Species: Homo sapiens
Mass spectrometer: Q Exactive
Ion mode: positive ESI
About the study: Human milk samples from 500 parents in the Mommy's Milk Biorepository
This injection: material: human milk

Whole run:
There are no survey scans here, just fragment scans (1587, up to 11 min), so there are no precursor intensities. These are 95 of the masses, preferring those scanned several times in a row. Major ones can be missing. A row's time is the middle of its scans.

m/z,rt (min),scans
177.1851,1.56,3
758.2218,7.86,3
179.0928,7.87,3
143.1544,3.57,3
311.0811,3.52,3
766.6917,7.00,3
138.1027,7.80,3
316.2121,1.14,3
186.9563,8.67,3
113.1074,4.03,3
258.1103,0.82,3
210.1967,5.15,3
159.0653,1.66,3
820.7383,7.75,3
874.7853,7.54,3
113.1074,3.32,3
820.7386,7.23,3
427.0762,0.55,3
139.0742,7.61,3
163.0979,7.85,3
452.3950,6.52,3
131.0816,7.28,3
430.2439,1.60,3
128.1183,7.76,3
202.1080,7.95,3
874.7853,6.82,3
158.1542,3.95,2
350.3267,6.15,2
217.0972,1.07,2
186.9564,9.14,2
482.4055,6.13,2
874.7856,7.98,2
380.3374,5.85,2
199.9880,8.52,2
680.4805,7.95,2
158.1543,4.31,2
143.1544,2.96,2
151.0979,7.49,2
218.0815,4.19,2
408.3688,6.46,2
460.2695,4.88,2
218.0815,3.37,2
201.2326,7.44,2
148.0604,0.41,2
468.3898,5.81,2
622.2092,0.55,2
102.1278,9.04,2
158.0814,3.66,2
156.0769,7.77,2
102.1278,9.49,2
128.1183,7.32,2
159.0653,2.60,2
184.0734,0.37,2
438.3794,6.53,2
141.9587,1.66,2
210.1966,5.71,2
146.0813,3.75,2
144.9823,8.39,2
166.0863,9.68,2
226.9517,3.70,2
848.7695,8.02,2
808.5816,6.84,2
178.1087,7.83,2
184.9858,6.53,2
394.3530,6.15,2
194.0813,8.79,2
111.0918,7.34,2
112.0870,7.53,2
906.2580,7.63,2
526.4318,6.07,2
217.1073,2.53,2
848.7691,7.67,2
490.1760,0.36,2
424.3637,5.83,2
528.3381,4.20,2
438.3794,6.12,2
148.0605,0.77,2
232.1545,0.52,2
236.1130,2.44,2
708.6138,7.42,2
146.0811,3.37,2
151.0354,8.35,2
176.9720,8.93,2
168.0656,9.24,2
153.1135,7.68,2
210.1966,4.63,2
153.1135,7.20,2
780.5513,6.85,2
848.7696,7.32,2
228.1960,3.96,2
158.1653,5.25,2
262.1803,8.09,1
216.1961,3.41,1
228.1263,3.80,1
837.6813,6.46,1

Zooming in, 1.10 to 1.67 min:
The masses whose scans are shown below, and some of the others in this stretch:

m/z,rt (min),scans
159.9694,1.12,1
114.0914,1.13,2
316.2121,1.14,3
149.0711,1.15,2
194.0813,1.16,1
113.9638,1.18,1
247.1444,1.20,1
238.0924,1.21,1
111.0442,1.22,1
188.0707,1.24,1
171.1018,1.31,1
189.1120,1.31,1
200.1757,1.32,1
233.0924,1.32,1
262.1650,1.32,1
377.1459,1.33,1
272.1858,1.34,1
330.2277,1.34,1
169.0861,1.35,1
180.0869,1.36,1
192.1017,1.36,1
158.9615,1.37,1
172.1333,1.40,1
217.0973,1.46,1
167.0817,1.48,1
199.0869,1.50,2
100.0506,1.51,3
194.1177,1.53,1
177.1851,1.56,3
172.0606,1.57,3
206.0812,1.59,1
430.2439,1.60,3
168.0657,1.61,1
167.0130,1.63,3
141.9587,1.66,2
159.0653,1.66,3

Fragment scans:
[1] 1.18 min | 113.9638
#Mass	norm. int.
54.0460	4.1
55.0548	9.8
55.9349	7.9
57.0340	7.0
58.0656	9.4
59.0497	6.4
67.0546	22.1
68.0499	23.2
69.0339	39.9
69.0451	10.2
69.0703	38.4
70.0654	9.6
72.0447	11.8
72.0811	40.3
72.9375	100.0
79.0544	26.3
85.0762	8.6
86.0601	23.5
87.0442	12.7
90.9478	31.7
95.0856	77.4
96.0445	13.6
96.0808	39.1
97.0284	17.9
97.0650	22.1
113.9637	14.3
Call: Reads as iron adduct ion (FeC2H4NO+). A better scan would help confirm this.

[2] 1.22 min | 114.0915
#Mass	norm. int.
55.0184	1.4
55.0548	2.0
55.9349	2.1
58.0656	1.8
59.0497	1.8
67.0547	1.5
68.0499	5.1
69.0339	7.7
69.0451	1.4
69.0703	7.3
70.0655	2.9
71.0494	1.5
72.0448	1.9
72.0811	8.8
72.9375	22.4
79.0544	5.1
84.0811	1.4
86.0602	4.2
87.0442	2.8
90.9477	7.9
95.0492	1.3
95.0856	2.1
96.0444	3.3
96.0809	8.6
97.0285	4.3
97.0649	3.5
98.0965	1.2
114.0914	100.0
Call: Likely formula C6H11NO ([M+H]+, ion C6H12NO+).
Peak assignments:
114.0914 = C6H12NO+ precursor
97.0649 = C6H9O+ (NH3 lost)
96.0809 = C6H10N+ (H2O lost)
86.0602 = C4H8NO+ (C2H4 lost)
84.0811 = C5H10N+ (CH2O lost)
79.0544 = C6H7+ (H2O + NH3 lost)
72.0811 = C4H10N+ (C2H2O lost)
72.0448 = C3H6NO+ (C3H6 lost)
71.0494 = C4H7O+ (C2H5N lost)
70.0655 = C4H8N+ (C2H4O lost)
69.0703 = C5H9+ (CH3NO lost)
69.0339 = C4H5O+ (C2H7N lost)
68.0499 = C4H6N+ (C2H6O lost)
67.0547 = C5H7+ (CH5NO lost)
59.0497 = C3H7O+ (C3H5N lost)
58.0656 = C3H8N+ (C3H4O lost)
55.0548 = C4H7+ (C2H5NO lost)
55.0184 = C3H3O+ (C3H9N lost)
Possible structures for C6H11NO [M+H]+ (probability):
Caprolactam, OC1=NCCCCC1: 0.13
3-iminohexan-2-one, CCCC(=N)C(C)=O: 0.05
none of these: 0.82

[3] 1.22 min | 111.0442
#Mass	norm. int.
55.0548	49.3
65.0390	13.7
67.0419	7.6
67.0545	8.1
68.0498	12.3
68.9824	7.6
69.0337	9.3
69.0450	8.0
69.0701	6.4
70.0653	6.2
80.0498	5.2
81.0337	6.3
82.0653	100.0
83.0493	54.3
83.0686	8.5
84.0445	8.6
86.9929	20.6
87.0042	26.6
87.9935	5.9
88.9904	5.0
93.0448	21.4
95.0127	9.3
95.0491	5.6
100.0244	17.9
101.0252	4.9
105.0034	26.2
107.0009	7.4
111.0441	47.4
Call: Likely formula C6H6O2 ([M+H]+, ion C6H7O2+).

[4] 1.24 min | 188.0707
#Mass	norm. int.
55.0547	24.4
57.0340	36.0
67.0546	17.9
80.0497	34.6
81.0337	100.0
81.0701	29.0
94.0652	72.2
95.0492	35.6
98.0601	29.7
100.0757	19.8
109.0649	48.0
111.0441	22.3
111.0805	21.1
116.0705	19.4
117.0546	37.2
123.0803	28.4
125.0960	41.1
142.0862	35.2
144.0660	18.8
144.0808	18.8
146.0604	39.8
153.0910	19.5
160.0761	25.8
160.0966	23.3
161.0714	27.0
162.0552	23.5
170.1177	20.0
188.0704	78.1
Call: Ion formula probably C11H10NO2+.

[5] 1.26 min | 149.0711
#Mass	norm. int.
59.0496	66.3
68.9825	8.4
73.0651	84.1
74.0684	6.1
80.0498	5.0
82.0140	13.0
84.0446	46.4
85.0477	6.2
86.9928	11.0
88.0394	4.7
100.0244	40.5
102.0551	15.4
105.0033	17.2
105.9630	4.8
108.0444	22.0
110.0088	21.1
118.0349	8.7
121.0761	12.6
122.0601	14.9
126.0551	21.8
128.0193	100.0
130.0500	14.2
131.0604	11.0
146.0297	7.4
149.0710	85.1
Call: Composition C8H9N2O+; not identified further. A better scan would help confirm this.

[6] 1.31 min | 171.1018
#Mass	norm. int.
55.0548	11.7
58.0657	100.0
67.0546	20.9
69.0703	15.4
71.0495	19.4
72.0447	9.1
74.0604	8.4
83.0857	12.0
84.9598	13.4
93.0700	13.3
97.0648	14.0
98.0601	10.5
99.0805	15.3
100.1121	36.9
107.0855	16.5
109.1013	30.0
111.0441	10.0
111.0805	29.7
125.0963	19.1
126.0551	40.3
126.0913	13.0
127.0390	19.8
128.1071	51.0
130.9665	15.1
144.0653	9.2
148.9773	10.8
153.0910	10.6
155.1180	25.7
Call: Likely formula C9H14O3 ([M+H]+, ion C9H15O3+). Some main peaks are unassigned, so the spectrum may be mixed.

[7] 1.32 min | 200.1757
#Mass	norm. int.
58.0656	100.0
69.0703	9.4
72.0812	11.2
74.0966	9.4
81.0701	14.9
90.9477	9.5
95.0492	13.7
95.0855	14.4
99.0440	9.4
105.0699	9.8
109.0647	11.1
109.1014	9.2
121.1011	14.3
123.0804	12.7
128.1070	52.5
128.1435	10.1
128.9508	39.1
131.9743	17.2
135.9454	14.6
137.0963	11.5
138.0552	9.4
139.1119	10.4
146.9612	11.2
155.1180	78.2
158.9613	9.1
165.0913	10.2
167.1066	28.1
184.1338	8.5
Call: Ion formula probably C10H22N3O+.
Peak assignments:
155.1180 = C8H15N2O+ (C2H7N lost)
139.1119 = C9H15O+ (CH7N3 lost)
128.1435 = C8H18N+ (C2H4N2O lost)
128.1070 = C7H14NO+ (C3H8N2 lost)
121.1011 = C9H13+
109.1014 = C8H13+ (C2H9N3O lost)
109.0647 = C7H9O+
105.0699 = C8H9+
95.0855 = C7H11+
95.0492 = C6H7O+
81.0701 = C6H9+
74.0966 = C4H12N+
72.0812 = C4H10N+
69.0703 = C5H9+
58.0656 = C3H8N+

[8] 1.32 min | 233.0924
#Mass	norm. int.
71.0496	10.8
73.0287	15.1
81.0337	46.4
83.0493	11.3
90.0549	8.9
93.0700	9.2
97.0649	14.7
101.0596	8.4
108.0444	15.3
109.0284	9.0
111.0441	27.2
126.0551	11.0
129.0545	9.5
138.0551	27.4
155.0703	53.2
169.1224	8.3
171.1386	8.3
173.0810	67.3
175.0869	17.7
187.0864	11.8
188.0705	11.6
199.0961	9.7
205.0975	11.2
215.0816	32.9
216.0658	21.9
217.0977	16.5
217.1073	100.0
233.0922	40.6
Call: Composition C12H13N2O3+; not identified further.
Peak assignments:
233.0922 = C12H13N2O3+ precursor
216.0658 = C12H10NO3+ (NH3 lost)
215.0816 = C12H11N2O2+ (H2O lost)
205.0975 = C11H13N2O2+ (CO lost)
188.0705 = C11H10NO2+ (CH3NO lost)
187.0864 = C11H11N2O+ (CH2O2 lost)
155.0703 = C8H11O3+ (C4H2N2 lost)
138.0551 = C7H8NO2+ (C5H5NO lost)
129.0545 = C6H9O3+
126.0551 = C6H8NO2+
111.0441 = C6H7O2+
109.0284 = C6H5O2+
108.0444 = C6H6NO+
101.0596 = C5H9O2+
97.0649 = C6H9O+
93.0700 = C7H9+
90.0549 = C3H8NO2+
83.0493 = C5H7O+
81.0337 = C5H5O+
73.0287 = C3H5O2+
71.0496 = C4H7O+

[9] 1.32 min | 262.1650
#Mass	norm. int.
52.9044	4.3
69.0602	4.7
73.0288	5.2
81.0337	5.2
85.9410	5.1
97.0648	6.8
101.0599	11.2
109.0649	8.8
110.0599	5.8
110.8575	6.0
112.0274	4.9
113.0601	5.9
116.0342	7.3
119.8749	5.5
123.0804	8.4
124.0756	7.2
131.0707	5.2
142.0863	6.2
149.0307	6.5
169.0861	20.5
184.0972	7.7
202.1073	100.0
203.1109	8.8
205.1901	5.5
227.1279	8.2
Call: Ion formula probably C12H24NO5+.
Peak assignments:
227.1279 = C12H19O4+ (H2O + NH3 lost)
202.1073 = C9H16NO4+ (C3H8O lost)
184.0972 = C9H14NO3+
169.0861 = C9H13O3+
142.0863 = C7H12NO2+
131.0707 = C6H11O3+
124.0756 = C7H10NO+
123.0804 = C8H11O+
116.0342 = C4H6NO3+
113.0601 = C6H9O2+
110.0599 = C6H8NO+
109.0649 = C7H9O+
101.0599 = C5H9O2+
97.0648 = C6H9O+
81.0337 = C5H5O+
73.0288 = C3H5O2+

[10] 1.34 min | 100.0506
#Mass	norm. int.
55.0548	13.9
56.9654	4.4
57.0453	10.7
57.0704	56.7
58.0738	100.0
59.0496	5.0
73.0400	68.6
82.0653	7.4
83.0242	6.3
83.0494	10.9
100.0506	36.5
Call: Likely formula C3H5N3O ([M+H]+, ion C3H6N3O+). Some main peaks are unassigned, so the spectrum may be mixed.

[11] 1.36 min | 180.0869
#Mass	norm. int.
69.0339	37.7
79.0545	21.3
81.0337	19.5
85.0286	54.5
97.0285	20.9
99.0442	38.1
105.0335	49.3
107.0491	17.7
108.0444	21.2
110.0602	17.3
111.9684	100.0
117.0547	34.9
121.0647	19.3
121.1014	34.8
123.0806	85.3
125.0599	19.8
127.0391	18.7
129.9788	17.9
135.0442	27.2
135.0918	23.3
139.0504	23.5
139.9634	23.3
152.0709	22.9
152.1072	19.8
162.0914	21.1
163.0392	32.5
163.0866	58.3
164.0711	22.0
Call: Composition C6H14NO5+; not identified further. Some main peaks are unassigned, so the spectrum may be mixed.

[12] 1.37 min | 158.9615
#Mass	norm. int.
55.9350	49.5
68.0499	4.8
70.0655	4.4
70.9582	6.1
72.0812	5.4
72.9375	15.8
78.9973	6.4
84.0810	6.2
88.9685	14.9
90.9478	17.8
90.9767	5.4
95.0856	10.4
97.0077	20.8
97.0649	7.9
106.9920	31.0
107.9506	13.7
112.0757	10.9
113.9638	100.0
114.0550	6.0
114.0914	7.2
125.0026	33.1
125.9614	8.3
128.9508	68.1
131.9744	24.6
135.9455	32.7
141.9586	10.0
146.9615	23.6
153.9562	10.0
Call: Likely salt cluster ion.

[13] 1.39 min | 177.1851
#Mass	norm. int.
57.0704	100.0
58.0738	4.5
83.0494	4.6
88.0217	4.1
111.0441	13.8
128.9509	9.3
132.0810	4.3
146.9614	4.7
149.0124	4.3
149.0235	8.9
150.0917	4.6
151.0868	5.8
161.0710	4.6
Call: Ion formula probably C10H25O2+.
Peak assignments:
57.0704 = C4H9+

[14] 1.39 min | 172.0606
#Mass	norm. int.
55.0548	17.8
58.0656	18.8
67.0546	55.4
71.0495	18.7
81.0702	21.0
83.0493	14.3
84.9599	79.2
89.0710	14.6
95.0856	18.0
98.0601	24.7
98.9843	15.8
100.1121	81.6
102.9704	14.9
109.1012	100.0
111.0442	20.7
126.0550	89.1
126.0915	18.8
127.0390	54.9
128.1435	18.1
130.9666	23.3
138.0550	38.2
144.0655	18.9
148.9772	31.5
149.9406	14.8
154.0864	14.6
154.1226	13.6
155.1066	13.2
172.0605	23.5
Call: Composition C7H10NO4+; not identified further. A better scan would help confirm this.

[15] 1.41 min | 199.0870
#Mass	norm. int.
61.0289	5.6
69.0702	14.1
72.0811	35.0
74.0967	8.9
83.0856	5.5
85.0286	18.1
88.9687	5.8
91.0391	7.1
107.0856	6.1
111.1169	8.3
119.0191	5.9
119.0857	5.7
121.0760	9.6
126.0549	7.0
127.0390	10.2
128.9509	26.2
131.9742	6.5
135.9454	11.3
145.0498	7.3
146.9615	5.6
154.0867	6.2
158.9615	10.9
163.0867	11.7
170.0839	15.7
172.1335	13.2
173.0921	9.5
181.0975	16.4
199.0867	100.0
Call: Small ions: 121.0760 C7H9N2+, 119.0857 C9H11+, 111.1169 C8H15+, 107.0856 C8H11+, 83.0856 C6H11+, 69.0702 C5H9+. Formula: undetermined. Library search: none.

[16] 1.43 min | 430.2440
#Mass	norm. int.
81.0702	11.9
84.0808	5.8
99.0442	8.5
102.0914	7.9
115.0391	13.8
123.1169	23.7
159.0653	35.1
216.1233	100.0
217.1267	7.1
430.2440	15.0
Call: Likely COC(=O)CCC(=O)OCCN1C(C)(C)CC(OC(=O)CCC(=O)OC)CC1(C)C (C21H35NO8, [M+H]+). Likely class: Carboxylic acids and derivatives.
Peak assignments:
430.2440 = C21H36NO8+ precursor
216.1233 = C10H18NO4+
159.0653 = C7H11O4+ (*CCOC(=O)CCC(=O)OC)
123.1169 = C9H15+
115.0391 = C5H7O3+ (*C(=O)CCC(=O)OC)
102.0914 = C5H12NO+
99.0442 = C5H7O2+
84.0808 = C5H10N+ tetrahydropyridinium (piperidine type)
81.0702 = C6H9+
Possible structures for C21H35NO8 [M+H]+ (probability):
COC(=O)CCC(=O)OCCN1C(C)(C)CC(OC(=O)CCC(=O)OC)CC1(C)C: 0.77
none of these: 0.23

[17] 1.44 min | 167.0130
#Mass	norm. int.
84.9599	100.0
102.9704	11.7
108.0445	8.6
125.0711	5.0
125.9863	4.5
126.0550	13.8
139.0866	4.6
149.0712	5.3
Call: Reads as calcium adduct ion (CaC5H7N2O2+).

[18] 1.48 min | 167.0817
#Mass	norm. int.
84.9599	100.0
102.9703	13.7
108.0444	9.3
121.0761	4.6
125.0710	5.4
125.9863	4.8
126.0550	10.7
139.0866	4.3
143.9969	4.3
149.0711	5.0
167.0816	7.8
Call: Likely formula C8H10N2O2 ([M+H]+, ion C8H11N2O2+). Some main peaks are unassigned, so the spectrum may be mixed.

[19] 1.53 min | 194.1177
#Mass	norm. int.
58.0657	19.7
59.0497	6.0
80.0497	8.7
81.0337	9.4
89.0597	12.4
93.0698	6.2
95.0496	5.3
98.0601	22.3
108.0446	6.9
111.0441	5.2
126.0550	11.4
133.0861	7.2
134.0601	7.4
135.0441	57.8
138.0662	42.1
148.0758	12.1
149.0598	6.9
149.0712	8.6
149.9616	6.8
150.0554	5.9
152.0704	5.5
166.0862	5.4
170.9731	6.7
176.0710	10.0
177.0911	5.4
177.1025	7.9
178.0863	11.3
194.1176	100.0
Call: Likely formula C11H15NO2 ([M+H]+, ion C11H16NO2+).
Peak assignments:
194.1176 = C11H16NO2+ precursor
178.0863 = C10H12NO2+ (CH4 lost)
177.0911 = C11H13O2+ (NH3 lost)
166.0862 = C9H12NO2+ (C2H4 lost)
152.0704 = C8H10NO2+ (C3H6 lost)
150.0554 = C8H8NO2+ (C3H8 lost)
149.0598 = C9H9O2+ (C2H7N lost)
148.0758 = C9H10NO+ (C2H6O lost)
135.0441 = C8H7O2+ (C3H9N lost)
134.0601 = C8H8NO+ (C3H8O lost)
126.0550 = C6H8NO2+ (C5H8 lost)
111.0441 = C6H7O2+ (C5H9N lost)
108.0446 = C6H6NO+ (C5H10O lost)
98.0601 = C5H8NO+ (C6H8O lost)
95.0496 = C6H7O+ (C5H9NO lost)
93.0698 = C7H9+
81.0337 = C5H5O+
80.0497 = C5H6N+
59.0497 = C3H7O+
58.0657 = C3H8N+

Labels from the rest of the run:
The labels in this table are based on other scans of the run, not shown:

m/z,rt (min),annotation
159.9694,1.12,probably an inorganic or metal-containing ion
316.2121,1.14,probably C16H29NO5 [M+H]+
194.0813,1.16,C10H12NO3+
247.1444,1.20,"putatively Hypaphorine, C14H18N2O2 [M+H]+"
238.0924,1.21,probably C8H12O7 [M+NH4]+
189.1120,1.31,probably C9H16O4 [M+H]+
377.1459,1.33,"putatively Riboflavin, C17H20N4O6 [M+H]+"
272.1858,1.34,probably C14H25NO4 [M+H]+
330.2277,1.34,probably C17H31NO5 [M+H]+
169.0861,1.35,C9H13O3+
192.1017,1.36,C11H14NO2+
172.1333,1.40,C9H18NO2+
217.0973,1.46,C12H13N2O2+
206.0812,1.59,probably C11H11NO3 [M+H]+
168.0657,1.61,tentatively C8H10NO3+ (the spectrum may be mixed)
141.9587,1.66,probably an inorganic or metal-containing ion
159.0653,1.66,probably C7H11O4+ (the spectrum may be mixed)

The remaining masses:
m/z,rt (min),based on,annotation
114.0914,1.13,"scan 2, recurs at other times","probably C6H11NO [M+H]+ (perhaps background, or a peak's tail)"
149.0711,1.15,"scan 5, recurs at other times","probably C8H9N2O+ (perhaps background, or a peak's tail)"
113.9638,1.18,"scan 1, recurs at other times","probably an iron adduct ion (perhaps background, or a peak's tail)"
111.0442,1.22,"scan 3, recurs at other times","probably C6H6O2 [M+H]+ (perhaps background, or a peak's tail)"
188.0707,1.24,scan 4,tentatively C11H10NO2+
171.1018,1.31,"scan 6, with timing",probably [M+H-H2O]+ of the molecule that gives 189.1120 (C9H16O4)
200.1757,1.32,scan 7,tentatively C10H22N3O+
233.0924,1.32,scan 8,C12H13N2O3+
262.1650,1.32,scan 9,tentatively C12H24NO5+
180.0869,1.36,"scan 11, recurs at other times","probably C6H14NO5+ (the spectrum may be mixed) (perhaps background, or a peak's tail)"
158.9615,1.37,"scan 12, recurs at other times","probably a salt cluster ion (perhaps background, or a peak's tail)"
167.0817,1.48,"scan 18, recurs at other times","probably C8H10N2O2 [M+H]+ (the spectrum may be mixed) (perhaps background, or a peak's tail)"
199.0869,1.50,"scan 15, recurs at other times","no label (perhaps background, or a peak's tail)"
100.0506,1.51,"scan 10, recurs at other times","probably C3H5N3O [M+H]+ (the spectrum may be mixed) (perhaps background, or a peak's tail)"
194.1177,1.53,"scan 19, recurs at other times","probably C11H15NO2 [M+H]+ (perhaps background, or a peak's tail)"
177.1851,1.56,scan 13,tentatively C10H25O2+
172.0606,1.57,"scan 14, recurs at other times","probably C7H10NO4+ (perhaps background, or a peak's tail)"
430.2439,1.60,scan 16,"likely COC(=O)CCC(=O)OCCN1C(C)(C)CC(OC(=O)CCC(=O)OC)CC1(C)C, C21H35NO8 [M+H]+, usually a lab contaminant"
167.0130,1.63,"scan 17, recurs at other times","probably a calcium adduct ion (perhaps background, or a peak's tail)"

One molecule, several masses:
- At 1.31 min, 2 masses probably come from one molecule, C9H16O4: 189.1120 [M+H]+ and 171.1018 [M+H-H2O]+.